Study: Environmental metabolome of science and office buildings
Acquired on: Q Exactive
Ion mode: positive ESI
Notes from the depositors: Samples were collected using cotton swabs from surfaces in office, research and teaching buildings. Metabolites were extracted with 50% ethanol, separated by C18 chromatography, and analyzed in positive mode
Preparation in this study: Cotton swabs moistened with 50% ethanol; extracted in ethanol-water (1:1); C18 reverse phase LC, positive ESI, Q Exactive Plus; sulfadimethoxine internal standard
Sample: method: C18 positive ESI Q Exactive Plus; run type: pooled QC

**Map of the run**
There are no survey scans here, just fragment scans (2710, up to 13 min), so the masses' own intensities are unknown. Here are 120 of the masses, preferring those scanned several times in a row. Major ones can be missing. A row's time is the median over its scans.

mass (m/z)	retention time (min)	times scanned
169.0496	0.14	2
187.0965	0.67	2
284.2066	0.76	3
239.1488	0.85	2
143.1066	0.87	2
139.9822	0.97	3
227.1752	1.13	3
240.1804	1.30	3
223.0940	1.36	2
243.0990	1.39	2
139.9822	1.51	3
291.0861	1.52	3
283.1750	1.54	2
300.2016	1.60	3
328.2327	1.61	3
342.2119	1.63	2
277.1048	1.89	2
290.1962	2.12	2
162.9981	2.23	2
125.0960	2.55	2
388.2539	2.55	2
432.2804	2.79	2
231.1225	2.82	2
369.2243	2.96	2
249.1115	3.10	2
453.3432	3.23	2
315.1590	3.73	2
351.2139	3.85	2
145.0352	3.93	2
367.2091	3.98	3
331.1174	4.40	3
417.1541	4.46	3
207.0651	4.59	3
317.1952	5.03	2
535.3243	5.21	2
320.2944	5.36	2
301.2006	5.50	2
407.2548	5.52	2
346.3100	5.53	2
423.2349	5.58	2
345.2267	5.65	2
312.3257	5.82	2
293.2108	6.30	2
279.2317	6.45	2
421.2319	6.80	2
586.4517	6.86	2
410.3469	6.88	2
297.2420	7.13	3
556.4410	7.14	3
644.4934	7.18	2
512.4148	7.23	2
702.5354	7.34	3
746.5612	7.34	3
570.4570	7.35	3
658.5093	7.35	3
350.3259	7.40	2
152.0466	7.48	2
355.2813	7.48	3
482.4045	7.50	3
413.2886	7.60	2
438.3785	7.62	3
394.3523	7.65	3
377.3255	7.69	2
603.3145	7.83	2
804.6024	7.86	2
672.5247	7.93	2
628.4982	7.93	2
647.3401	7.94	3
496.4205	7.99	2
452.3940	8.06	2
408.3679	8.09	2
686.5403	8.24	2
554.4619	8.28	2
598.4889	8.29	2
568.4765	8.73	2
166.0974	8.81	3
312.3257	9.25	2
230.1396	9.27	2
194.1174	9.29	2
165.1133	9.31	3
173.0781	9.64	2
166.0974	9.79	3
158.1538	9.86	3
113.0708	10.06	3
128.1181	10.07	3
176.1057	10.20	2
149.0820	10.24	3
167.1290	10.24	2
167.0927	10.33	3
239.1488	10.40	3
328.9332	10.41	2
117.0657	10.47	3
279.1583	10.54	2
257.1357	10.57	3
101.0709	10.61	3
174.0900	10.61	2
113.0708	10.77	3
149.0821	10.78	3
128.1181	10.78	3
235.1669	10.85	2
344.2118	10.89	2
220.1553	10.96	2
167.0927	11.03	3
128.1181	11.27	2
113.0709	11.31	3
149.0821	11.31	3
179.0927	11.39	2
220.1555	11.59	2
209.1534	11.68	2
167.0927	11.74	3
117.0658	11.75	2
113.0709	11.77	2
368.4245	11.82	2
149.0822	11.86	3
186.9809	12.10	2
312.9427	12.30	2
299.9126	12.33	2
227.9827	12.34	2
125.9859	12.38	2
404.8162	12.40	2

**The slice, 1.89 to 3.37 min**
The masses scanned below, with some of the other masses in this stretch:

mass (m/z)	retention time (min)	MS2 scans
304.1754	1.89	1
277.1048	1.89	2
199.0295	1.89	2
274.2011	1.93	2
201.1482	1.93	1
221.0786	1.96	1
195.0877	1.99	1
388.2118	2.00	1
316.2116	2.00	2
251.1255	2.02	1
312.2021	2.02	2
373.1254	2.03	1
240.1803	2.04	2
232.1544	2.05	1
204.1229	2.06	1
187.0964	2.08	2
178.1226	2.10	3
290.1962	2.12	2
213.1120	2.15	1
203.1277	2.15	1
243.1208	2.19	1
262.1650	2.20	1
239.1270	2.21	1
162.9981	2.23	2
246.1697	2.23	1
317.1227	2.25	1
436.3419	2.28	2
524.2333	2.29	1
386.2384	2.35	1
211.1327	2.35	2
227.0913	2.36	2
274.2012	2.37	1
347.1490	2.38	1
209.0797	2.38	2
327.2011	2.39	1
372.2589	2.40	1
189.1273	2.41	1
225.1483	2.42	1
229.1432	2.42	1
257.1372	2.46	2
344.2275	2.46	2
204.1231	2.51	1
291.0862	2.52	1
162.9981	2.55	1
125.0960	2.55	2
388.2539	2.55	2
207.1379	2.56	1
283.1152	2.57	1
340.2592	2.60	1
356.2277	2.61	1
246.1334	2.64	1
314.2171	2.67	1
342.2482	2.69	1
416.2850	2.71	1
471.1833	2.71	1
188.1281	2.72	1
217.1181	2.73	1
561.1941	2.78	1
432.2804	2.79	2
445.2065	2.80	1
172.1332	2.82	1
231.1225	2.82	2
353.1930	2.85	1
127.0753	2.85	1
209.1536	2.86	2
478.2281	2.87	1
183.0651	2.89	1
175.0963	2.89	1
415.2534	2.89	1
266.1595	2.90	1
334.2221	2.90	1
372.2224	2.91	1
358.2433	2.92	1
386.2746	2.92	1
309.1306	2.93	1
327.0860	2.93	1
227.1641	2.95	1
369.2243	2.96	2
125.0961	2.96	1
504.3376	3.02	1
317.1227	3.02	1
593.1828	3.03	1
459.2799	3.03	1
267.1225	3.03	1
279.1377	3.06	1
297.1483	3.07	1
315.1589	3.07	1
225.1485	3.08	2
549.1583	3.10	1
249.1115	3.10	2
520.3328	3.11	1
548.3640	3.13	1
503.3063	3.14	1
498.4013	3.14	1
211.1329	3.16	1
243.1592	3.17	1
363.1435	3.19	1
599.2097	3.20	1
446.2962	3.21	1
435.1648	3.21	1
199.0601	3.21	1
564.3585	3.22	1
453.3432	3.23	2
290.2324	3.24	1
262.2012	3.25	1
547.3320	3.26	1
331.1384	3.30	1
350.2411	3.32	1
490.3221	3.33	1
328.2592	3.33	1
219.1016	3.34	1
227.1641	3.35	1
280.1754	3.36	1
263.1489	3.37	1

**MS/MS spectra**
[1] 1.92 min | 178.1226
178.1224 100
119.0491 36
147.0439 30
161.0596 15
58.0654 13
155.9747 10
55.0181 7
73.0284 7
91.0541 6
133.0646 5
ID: Ion formula C11H16NO+; adduct and structure open.
Candidates for C11H16NO [M]+, with the chance of each:
33% trimethyl(phenacyl)azanium, C[N+](C)(C)CC(=O)c1ccccc1
67% not listed

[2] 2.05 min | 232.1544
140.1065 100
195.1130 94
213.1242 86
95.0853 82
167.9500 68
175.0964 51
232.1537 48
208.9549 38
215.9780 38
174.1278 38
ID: Peaks explained: 175.0964 C8H15O4+, 140.1065 C8H14NO+, 95.0853 C7H11+. Ion formula C11H22NO4+; adduct and structure open.

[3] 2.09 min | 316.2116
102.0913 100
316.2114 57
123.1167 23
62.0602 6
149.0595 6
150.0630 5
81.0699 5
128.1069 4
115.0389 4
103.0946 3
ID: C16H30NO5+; most likely C16H29NO5 as [M+H]+. No structure assigned. Likely class: Fatty Acyls.
Candidates for C16H29NO5 [M+H]+, with the chance of each:
11% COC(=O)CCC(=O)OCCN1C(C)(C)CC(O)CC1(C)C
3% CC1(C)CC(OC(=O)CCCC(=O)O)CC(C)(C)N1CCO (in silico)
3% COC(=O)CCC(=O)OC1CC(C)(C)N(CCO)C(C)(C)C1 (in silico)
83% not listed

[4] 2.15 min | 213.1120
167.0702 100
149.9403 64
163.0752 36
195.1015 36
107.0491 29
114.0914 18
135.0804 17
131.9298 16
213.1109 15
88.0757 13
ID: C11H17O4+; most likely C11H16O4 as [M+H]+. No structure assigned.

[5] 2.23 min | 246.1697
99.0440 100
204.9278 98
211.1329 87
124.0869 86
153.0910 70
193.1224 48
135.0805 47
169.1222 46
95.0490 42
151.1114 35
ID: Ion formula C12H24NO4+; adduct and structure open.

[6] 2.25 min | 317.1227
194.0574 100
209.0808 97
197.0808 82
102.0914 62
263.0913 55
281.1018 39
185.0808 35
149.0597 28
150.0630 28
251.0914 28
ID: Fragments: 281.1018 C14H17O6+, 263.0913 C14H15O5+, 209.0808 C11H13O4+, 197.0808 C10H13O4+, 185.0808 C9H13O4+, 149.0597 C9H9O2+. C14H21O8+; most likely C14H20O8 as [M+H]+. No structure assigned.

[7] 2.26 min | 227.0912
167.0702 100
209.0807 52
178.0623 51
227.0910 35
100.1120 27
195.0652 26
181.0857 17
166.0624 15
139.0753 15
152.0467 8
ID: Ion formula C11H15O5+; adduct and structure open.

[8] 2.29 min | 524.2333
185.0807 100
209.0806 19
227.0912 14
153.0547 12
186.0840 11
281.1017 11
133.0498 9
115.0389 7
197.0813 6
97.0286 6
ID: C22H38NO13+; most likely C22H34O13 as [M+NH4]+. No structure assigned.

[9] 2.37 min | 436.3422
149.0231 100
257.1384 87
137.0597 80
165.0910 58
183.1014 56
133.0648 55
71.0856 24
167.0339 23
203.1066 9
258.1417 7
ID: Assigned product ions: 165.0910 C10H13O2+, 149.0231 C8H5O3+, 137.0597 C8H9O2+. Ion formula C26H46NO4+; adduct and structure open. Likely class: Benzene and substituted derivatives.

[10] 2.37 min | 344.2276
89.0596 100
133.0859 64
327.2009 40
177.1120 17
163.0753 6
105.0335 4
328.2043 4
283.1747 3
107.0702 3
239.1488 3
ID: Fragments: 327.2009 C14H31O8+, 177.1120 C8H17O4+, 133.0859 C6H13O3+, 89.0596 C4H9O2+. heptaethylene glycol, OCCOCCOCCOCCOCCOCCOCCO; C14H30O8, [M+NH4]+. No standard was run. Likely class: Organooxygen compounds.
Candidates for C14H30O8 [M+NH4]+, with the chance of each:
96% heptaethylene glycol, OCCOCCOCCOCCOCCOCCOCCO
4% not listed

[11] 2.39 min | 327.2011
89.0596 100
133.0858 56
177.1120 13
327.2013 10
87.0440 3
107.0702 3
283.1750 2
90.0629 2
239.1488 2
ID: Comes out with scan 10, and the two masses fit one molecule, C14H30O8, as [M+NH4]+ there and [M+H]+ here. The ion is then C14H31O8+.

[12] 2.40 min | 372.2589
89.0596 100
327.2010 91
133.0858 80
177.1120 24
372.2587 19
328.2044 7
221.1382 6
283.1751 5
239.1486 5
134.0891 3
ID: C16H38NO8+; most likely C16H34O8 as [M+NH4]+. No structure assigned. Likely class: Organooxygen compounds.
Candidates for C16H34O8 [M+NH4]+, with the chance of each:
20% CCOCCOCCOCCOCCOCCOCCOCCO
80% not listed

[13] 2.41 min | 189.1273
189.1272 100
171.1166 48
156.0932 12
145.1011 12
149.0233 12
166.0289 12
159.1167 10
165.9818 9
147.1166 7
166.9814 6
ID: Assigned product ions: 171.1166 C13H15+, 145.1011 C11H13+. Ion formula C13H17O+; adduct and structure open.

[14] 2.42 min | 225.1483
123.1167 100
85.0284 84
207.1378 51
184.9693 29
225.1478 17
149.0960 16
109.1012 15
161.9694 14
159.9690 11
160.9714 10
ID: Ion formula C13H21O3+; adduct and structure open.

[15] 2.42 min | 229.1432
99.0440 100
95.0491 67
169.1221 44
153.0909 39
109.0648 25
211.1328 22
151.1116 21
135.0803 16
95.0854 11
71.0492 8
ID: C12H21O4+; most likely C12H20O4 as [M+H]+. No structure assigned.

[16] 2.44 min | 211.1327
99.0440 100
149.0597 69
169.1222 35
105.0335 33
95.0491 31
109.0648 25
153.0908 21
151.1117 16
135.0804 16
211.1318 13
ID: Assigned ions: 169.1222 C10H17O2+, 149.0597 C9H9O2+, 105.0335 C7H5O+, 99.0440 C5H7O2+. Ion formula C12H19O3+; adduct and structure open.

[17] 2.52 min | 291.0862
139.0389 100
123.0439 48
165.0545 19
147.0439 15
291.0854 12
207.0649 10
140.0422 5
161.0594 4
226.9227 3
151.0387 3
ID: epicatechin, C15H14O6, [M+H]+, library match (level 2). SMILES Oc1cc(O)c2c(c1)OC(c1ccc(O)c(O)c1)C(O)C2 Ambiguous: 3`,4,4`,5,7-Pentahydroxyflavan (Oc1cc(O)c2c(c1)OC(c1ccc(O)c(O)c1)CC2O) fits too. Belongs to Flavonoids.

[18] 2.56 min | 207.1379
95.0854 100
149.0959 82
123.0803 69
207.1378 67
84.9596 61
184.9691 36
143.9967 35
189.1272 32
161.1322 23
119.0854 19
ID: Assigned product ions: 149.0959 C10H13O+, 95.0854 C7H11+. Ion formula C13H19O2+; adduct and structure open.

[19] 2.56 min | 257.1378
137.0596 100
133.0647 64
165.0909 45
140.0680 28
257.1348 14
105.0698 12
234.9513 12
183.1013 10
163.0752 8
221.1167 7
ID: Peaks explained: 183.1013 C10H15O3+, 165.0909 C10H13O2+, 163.0752 C10H11O2+, 137.0596 C8H9O2+, 133.0647 C9H9O+, 105.0698 C8H9+. Ion formula probably C13H21O5+.
Candidates for C13H20O5 [M+H]+, with the chance of each:
42% 2-[4-(3-Hydroxypropyl)-2-methoxyphenoxy]-1,3-propanediol, COc1cc(CCCO)ccc1OC(CO)CO
58% not listed

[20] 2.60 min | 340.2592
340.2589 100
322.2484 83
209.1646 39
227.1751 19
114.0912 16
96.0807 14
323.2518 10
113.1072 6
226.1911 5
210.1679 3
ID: Peaks explained: 322.2484 C18H32N3O2+, 209.1646 C12H21N2O+. Ion formula C18H34N3O3+; adduct and structure open. Likely class: Lactams.

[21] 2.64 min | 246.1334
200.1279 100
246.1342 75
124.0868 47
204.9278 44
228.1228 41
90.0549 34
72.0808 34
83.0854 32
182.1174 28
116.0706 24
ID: Assigned product ions: 228.1228 C11H18NO4+, 200.1279 C10H18NO3+, 90.0549 C3H8NO2+. C11H20NO5+; most likely C11H19NO5 as [M+H]+. No structure assigned. Likely class: Carboxylic acids and derivatives.

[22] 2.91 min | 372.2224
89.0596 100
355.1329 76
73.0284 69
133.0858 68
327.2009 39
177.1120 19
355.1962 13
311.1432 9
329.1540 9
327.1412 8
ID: C15H34NO9+; most likely C15H30O9 as [M+NH4]+. No structure assigned. Likely class: Carboxylic acids and derivatives.
Candidates for C15H30O9 [M+NH4]+, with the chance of each:
12% O=C(O)CCOCCOCCOCCOCCOCCOCCO
9% O=COCCOCCOCCOCCOCCOCCOCCO (in silico)
79% not listed

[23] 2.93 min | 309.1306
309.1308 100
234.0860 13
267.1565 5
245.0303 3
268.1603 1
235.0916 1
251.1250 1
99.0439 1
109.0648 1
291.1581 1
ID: C14H22NaO6+; most likely C14H22O6 as [M+Na]+. No structure assigned. Likely class: Benzene and substituted derivatives.
Candidates for C14H22O6 [M+Na]+, with the chance of each:
48% COc1cc(CCCO)cc(OC)c1OC(CO)CO
52% not listed

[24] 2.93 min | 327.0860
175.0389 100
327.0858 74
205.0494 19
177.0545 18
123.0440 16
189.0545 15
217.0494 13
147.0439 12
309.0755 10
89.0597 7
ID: Assigned ions: 205.0494 C11H9O4+, 175.0389 C10H7O3+. Ion formula C18H15O6+; adduct and structure open. Likely class: Flavonoids.

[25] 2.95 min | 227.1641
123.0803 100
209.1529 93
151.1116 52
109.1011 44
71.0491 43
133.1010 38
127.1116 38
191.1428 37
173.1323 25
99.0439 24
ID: C13H23O3+; most likely C13H22O3 as [M+H]+. No structure assigned.

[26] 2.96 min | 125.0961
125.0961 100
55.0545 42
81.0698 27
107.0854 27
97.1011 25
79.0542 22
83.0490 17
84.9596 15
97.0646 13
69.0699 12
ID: Ion formula C8H13O+; adduct and structure open. May be an in-source fragment.

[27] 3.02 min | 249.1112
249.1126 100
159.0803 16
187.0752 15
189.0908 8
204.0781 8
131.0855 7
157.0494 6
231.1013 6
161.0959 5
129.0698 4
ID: Fragments: 231.1013 C14H15O3+, 189.0908 C12H13O2+, 187.0752 C12H11O2+, 159.0803 C11H11O+, 157.0494 C7H9O4+, 131.0855 C10H11+. Ion formula C14H17O4+; adduct and structure open.

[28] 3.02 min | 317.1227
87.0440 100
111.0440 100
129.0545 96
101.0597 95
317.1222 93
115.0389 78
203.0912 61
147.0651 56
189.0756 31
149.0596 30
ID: Ion formula probably C14H21O8+.

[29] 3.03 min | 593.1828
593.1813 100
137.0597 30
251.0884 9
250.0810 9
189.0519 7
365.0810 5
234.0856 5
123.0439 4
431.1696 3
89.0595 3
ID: C26H34NaO14+; most likely C26H34O14 as [M+Na]+. No structure assigned. Likely class: Tannins.
Candidates for C26H34O14 [M+Na]+, with the chance of each:
15% COc1cc(C(=O)OCC2OC(Oc3c(OC)cc(CC(O)CO)cc3OC)C(O)C(O)C2O)cc(OC)c1O (in silico)
85% not listed

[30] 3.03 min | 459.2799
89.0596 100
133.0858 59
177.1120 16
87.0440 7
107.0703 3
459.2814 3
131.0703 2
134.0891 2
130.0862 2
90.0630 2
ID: [M+H]+ of C20H42O11. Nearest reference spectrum decaethylene glycol, OCCOCCOCCOCCOCCOCCOCCOCCOCCOCCO; the fit is partial, so an isomer is as likely. (Organic oxygen compounds > Organooxygen compounds)

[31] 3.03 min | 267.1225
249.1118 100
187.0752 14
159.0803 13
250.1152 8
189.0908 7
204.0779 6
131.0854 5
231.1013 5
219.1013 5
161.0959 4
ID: Peaks explained: 249.1118 C14H17O4+, 187.0752 C12H11O2+, 159.0803 C11H11O+. C14H19O5+; most likely C14H18O5 as [M+H]+. No structure assigned.

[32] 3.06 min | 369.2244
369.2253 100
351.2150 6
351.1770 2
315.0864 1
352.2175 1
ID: C18H34NaO6+; most likely C18H34O6 as [M+Na]+. No structure assigned.

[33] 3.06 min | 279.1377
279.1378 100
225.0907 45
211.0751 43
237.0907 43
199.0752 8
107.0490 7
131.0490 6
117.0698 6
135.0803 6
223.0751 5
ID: Assigned ions: 225.0907 C15H13O2+, 211.0751 C14H11O2+. Ion formula C19H19O2+; adduct and structure open.

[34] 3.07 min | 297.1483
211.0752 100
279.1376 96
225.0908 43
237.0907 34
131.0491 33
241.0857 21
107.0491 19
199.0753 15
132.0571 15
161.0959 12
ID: Ion formula C19H21O3+; adduct and structure open.

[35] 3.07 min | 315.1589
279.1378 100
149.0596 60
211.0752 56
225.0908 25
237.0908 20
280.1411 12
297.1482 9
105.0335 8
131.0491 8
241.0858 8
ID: Ion formula C19H23O4+; adduct and structure open.

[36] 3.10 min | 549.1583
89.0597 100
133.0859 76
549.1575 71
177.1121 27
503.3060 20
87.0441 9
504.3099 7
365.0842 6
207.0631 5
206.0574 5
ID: C24H30NaO13+; most likely C24H30O13 as [M+Na]+. No structure assigned. Likely class: Tannins.
Candidates for C24H30O13 [M+Na]+, with the chance of each:
17% COc1cc(C(=O)OCC2OC(Oc3c(OC)cc(CO)cc3OC)C(O)C(O)C2O)cc(OC)c1O (in silico)
5% COc1cc(C(=O)OCC2OC(Oc3cc(OC)c(OC)c(OC)c3)C(O)C(O)C2O)cc(OC)c1O
78% not listed

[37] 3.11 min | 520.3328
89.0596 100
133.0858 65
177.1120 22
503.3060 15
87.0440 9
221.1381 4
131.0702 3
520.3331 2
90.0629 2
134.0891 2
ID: undecaethylene glycol, C22H46O12, [M+NH4]+, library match (level 2). SMILES OCCOCCOCCOCCOCCOCCOCCOCCOCCOCCOCCO. Belongs to Organooxygen compounds.

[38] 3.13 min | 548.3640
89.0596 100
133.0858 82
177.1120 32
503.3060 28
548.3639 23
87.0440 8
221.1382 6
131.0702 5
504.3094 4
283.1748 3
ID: C24H54NO12+; most likely C24H50O12 as [M+NH4]+. No structure assigned. Likely class: Organooxygen compounds.
Candidates for C24H50O12 [M+NH4]+, with the chance of each:
13% CCOCCOCCOCCOCCOCCOCCOCCOCCOCCOCCOCCO (in silico)
87% not listed

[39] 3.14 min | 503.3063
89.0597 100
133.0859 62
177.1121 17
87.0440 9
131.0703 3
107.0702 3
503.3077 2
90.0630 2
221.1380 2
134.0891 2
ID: Appears at about the same time as scan 37, and the two masses fit one molecule, C22H46O12, as [M+NH4]+ there and [M+H]+ here. Level 2: undecaethylene glycol | C22H46O12 | [M+H]+ | OCCOCCOCCOCCOCCOCCOCCOCCOCCOCCOCCO. Class: Organic oxygen compounds > Organooxygen compounds.

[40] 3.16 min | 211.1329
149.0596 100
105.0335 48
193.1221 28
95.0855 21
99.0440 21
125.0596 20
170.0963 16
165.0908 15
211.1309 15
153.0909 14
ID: Ion formula C12H19O3+; adduct and structure open.

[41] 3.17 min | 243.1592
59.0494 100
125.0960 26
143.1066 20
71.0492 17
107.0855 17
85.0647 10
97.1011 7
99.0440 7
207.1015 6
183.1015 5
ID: Ion formula C13H23O4+; adduct and structure open.

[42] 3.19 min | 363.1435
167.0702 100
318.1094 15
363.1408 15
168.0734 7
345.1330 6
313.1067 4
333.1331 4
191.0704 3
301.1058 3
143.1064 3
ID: Assigned product ions: 345.1330 C19H21O6+, 313.1067 C18H17O5+, 167.0702 C9H11O3+. Ion formula C19H23O7+; adduct and structure open.

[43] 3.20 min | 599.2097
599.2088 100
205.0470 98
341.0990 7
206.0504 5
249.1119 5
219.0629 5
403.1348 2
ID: C29H36NaO12+; most likely C29H36O12 as [M+Na]+. No structure assigned.

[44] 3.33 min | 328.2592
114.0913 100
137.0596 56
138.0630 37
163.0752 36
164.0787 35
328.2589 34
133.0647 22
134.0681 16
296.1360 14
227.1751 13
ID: Fragment formulas: 137.0596 C8H9O2+, 114.0913 C6H12NO+. C17H34N3O3+; most likely C17H33N3O3 as [M+H]+. No structure assigned.

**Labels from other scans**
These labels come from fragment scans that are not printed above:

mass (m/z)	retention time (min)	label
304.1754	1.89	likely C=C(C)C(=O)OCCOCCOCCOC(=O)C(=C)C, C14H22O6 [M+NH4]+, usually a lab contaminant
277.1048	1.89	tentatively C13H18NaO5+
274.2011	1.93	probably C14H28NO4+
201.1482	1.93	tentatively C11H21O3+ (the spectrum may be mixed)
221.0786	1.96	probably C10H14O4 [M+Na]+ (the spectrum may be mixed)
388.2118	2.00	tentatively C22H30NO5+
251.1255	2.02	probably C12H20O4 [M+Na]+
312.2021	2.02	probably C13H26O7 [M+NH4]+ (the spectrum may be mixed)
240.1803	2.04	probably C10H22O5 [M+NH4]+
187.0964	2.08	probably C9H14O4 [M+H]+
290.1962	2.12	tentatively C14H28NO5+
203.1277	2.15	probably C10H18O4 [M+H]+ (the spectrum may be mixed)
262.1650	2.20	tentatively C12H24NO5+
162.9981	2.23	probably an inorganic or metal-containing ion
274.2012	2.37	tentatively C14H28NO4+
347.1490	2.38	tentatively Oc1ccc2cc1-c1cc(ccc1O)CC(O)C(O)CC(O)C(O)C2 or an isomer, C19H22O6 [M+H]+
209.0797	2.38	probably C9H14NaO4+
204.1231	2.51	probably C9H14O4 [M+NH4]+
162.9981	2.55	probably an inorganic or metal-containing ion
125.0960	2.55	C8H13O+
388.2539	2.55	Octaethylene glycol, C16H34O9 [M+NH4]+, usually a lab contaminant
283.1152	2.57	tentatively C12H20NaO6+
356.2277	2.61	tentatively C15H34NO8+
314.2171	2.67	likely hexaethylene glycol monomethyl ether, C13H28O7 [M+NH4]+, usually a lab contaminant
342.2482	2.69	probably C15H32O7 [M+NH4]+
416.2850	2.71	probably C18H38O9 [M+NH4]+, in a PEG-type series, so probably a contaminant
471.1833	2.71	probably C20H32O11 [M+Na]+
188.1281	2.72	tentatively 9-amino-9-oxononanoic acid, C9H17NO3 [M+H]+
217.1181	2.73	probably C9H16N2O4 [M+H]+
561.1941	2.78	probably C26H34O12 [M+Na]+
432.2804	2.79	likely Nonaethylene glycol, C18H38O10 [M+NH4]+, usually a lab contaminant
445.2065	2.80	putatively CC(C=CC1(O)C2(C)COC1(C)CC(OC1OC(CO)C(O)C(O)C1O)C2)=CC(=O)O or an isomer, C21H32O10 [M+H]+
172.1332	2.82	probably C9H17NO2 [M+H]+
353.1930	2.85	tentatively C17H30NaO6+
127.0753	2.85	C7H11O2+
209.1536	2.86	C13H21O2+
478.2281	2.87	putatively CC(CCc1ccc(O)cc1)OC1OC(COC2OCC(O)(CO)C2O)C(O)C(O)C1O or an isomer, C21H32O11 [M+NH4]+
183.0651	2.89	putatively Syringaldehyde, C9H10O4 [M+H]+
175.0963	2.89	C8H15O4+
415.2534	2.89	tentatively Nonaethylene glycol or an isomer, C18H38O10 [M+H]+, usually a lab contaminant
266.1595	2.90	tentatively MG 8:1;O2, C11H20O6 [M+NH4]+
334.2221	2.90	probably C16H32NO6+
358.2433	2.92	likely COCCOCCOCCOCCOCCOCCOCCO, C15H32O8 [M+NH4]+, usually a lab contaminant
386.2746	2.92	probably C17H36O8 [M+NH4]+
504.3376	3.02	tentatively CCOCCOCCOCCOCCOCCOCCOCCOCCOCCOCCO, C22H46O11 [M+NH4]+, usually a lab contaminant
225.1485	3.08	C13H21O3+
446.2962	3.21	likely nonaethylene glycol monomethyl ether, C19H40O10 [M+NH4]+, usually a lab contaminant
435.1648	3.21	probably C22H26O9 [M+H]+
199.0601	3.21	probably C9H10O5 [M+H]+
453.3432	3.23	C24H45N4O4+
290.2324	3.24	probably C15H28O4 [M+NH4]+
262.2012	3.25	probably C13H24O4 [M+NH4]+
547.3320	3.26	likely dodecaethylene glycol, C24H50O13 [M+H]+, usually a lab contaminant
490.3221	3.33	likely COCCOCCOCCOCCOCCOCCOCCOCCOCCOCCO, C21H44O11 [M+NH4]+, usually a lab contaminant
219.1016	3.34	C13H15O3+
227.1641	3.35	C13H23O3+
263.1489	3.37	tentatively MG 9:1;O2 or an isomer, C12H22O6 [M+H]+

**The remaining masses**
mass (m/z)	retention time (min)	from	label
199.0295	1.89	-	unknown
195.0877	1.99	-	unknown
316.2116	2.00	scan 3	probably C16H29NO5 [M+H]+
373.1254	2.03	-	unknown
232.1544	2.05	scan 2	C11H22NO4+
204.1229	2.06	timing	probably [M+NH4]+ of the molecule that gives 187.0964 (C9H14O4)
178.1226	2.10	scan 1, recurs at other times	C11H16NO+ (perhaps background, or a peak's tail)
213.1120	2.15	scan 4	probably C11H16O4 [M+H]+
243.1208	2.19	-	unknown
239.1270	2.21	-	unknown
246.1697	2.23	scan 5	C12H24NO4+
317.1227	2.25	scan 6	probably C14H20O8 [M+H]+
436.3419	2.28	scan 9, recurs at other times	C26H46NO4+ (perhaps background, or a peak's tail)
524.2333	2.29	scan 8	probably C22H34O13 [M+NH4]+
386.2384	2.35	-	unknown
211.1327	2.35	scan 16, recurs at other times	C12H19O3+ (perhaps background, or a peak's tail)
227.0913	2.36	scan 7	C11H15O5+
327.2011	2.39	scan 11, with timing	probably [M+H]+ of the molecule that gives 344.2275 (heptaethylene glycol), usually a lab contaminant
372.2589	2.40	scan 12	probably C16H34O8 [M+NH4]+, in a PEG-type series, so probably a contaminant
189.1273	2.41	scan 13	C13H17O+
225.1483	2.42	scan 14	C13H21O3+
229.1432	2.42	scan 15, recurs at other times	probably C12H20O4 [M+H]+ (perhaps background, or a peak's tail)
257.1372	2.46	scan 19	tentatively C13H21O5+
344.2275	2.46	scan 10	heptaethylene glycol, C14H30O8 [M+NH4]+, usually a lab contaminant
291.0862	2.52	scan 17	putatively epicatechin or an isomer, C15H14O6 [M+H]+
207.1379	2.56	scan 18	C13H19O2+
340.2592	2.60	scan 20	C18H34N3O3+
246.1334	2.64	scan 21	probably C11H19NO5 [M+H]+
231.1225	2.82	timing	probably [M+H-H2O]+ of the molecule that gives 266.1595 (tentatively MG 8:1;O2)
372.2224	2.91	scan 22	probably C15H30O9 [M+NH4]+, in a PEG-type series, so probably a contaminant
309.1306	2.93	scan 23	probably C14H22O6 [M+Na]+
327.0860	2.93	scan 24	C18H15O6+
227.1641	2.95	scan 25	probably C13H22O3 [M+H]+
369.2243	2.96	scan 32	probably C18H34O6 [M+Na]+
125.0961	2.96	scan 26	C8H13O+
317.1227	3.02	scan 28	tentatively C14H21O8+
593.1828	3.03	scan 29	probably C26H34O14 [M+Na]+
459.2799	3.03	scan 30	tentatively decaethylene glycol or an isomer, C20H42O11 [M+H]+, usually a lab contaminant
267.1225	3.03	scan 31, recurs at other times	probably C14H18O5 [M+H]+ (perhaps background, or a peak's tail)
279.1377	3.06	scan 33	C19H19O2+
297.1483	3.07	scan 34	C19H21O3+
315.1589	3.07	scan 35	C19H23O4+
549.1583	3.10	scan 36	probably C24H30O13 [M+Na]+
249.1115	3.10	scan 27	C14H17O4+
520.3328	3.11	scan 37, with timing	probably [M+NH4]+ of the molecule that gives 503.3063 (putatively undecaethylene glycol), usually a lab contaminant
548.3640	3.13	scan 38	probably C24H50O12 [M+NH4]+, in a PEG-type series, so probably a contaminant
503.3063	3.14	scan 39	putatively undecaethylene glycol, C22H46O12 [M+H]+, usually a lab contaminant
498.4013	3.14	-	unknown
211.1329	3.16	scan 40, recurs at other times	C12H19O3+ (perhaps background, or a peak's tail)
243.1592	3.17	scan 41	C13H23O4+
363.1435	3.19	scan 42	C19H23O7+
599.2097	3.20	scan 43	probably C29H36O12 [M+Na]+
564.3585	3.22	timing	probably [M+NH4]+ of the molecule that gives 547.3320 (likely dodecaethylene glycol), usually a lab contaminant
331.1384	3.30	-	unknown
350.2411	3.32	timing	probably [M+Na]+ of the molecule that gives 328.2592 (C17H33N3O3)
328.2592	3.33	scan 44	probably C17H33N3O3 [M+H]+
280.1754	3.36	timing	probably [M+NH4]+ of the molecule that gives 263.1489 (tentatively MG 9:1;O2 or an isomer)

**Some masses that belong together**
- At 2.08 min, 2 masses probably come from one molecule, C9H14O4: 187.0964 [M+H]+ and 204.1229 [M+NH4]+.
- At 2.46 min, 2 masses probably come from one molecule, heptaethylene glycol (C14H30O8), usually a lab contaminant: 344.2275 [M+NH4]+ and 327.2011 [M+H]+.
- At 2.90 min, 2 masses probably come from one molecule, tentatively MG 8:1;O2 (C11H20O6): 266.1595 [M+NH4]+ and 231.1225 [M+H-H2O]+.
- At 3.14 min, 2 masses probably come from one molecule, putatively undecaethylene glycol (C22H46O12), usually a lab contaminant: 503.3063 [M+H]+ and 520.3328 [M+NH4]+.
- At 3.26 min, 2 masses probably come from one molecule, likely dodecaethylene glycol (C24H50O13), usually a lab contaminant: 547.3320 [M+H]+ and 564.3585 [M+NH4]+.
- At 3.33 min, 2 masses probably come from one molecule, C17H33N3O3: 328.2592 [M+H]+ and 350.2411 [M+Na]+.
- At 3.37 min, 2 masses probably come from one molecule, tentatively MG 9:1;O2 or an isomer (C12H22O6): 263.1489 [M+H]+ and 280.1754 [M+NH4]+.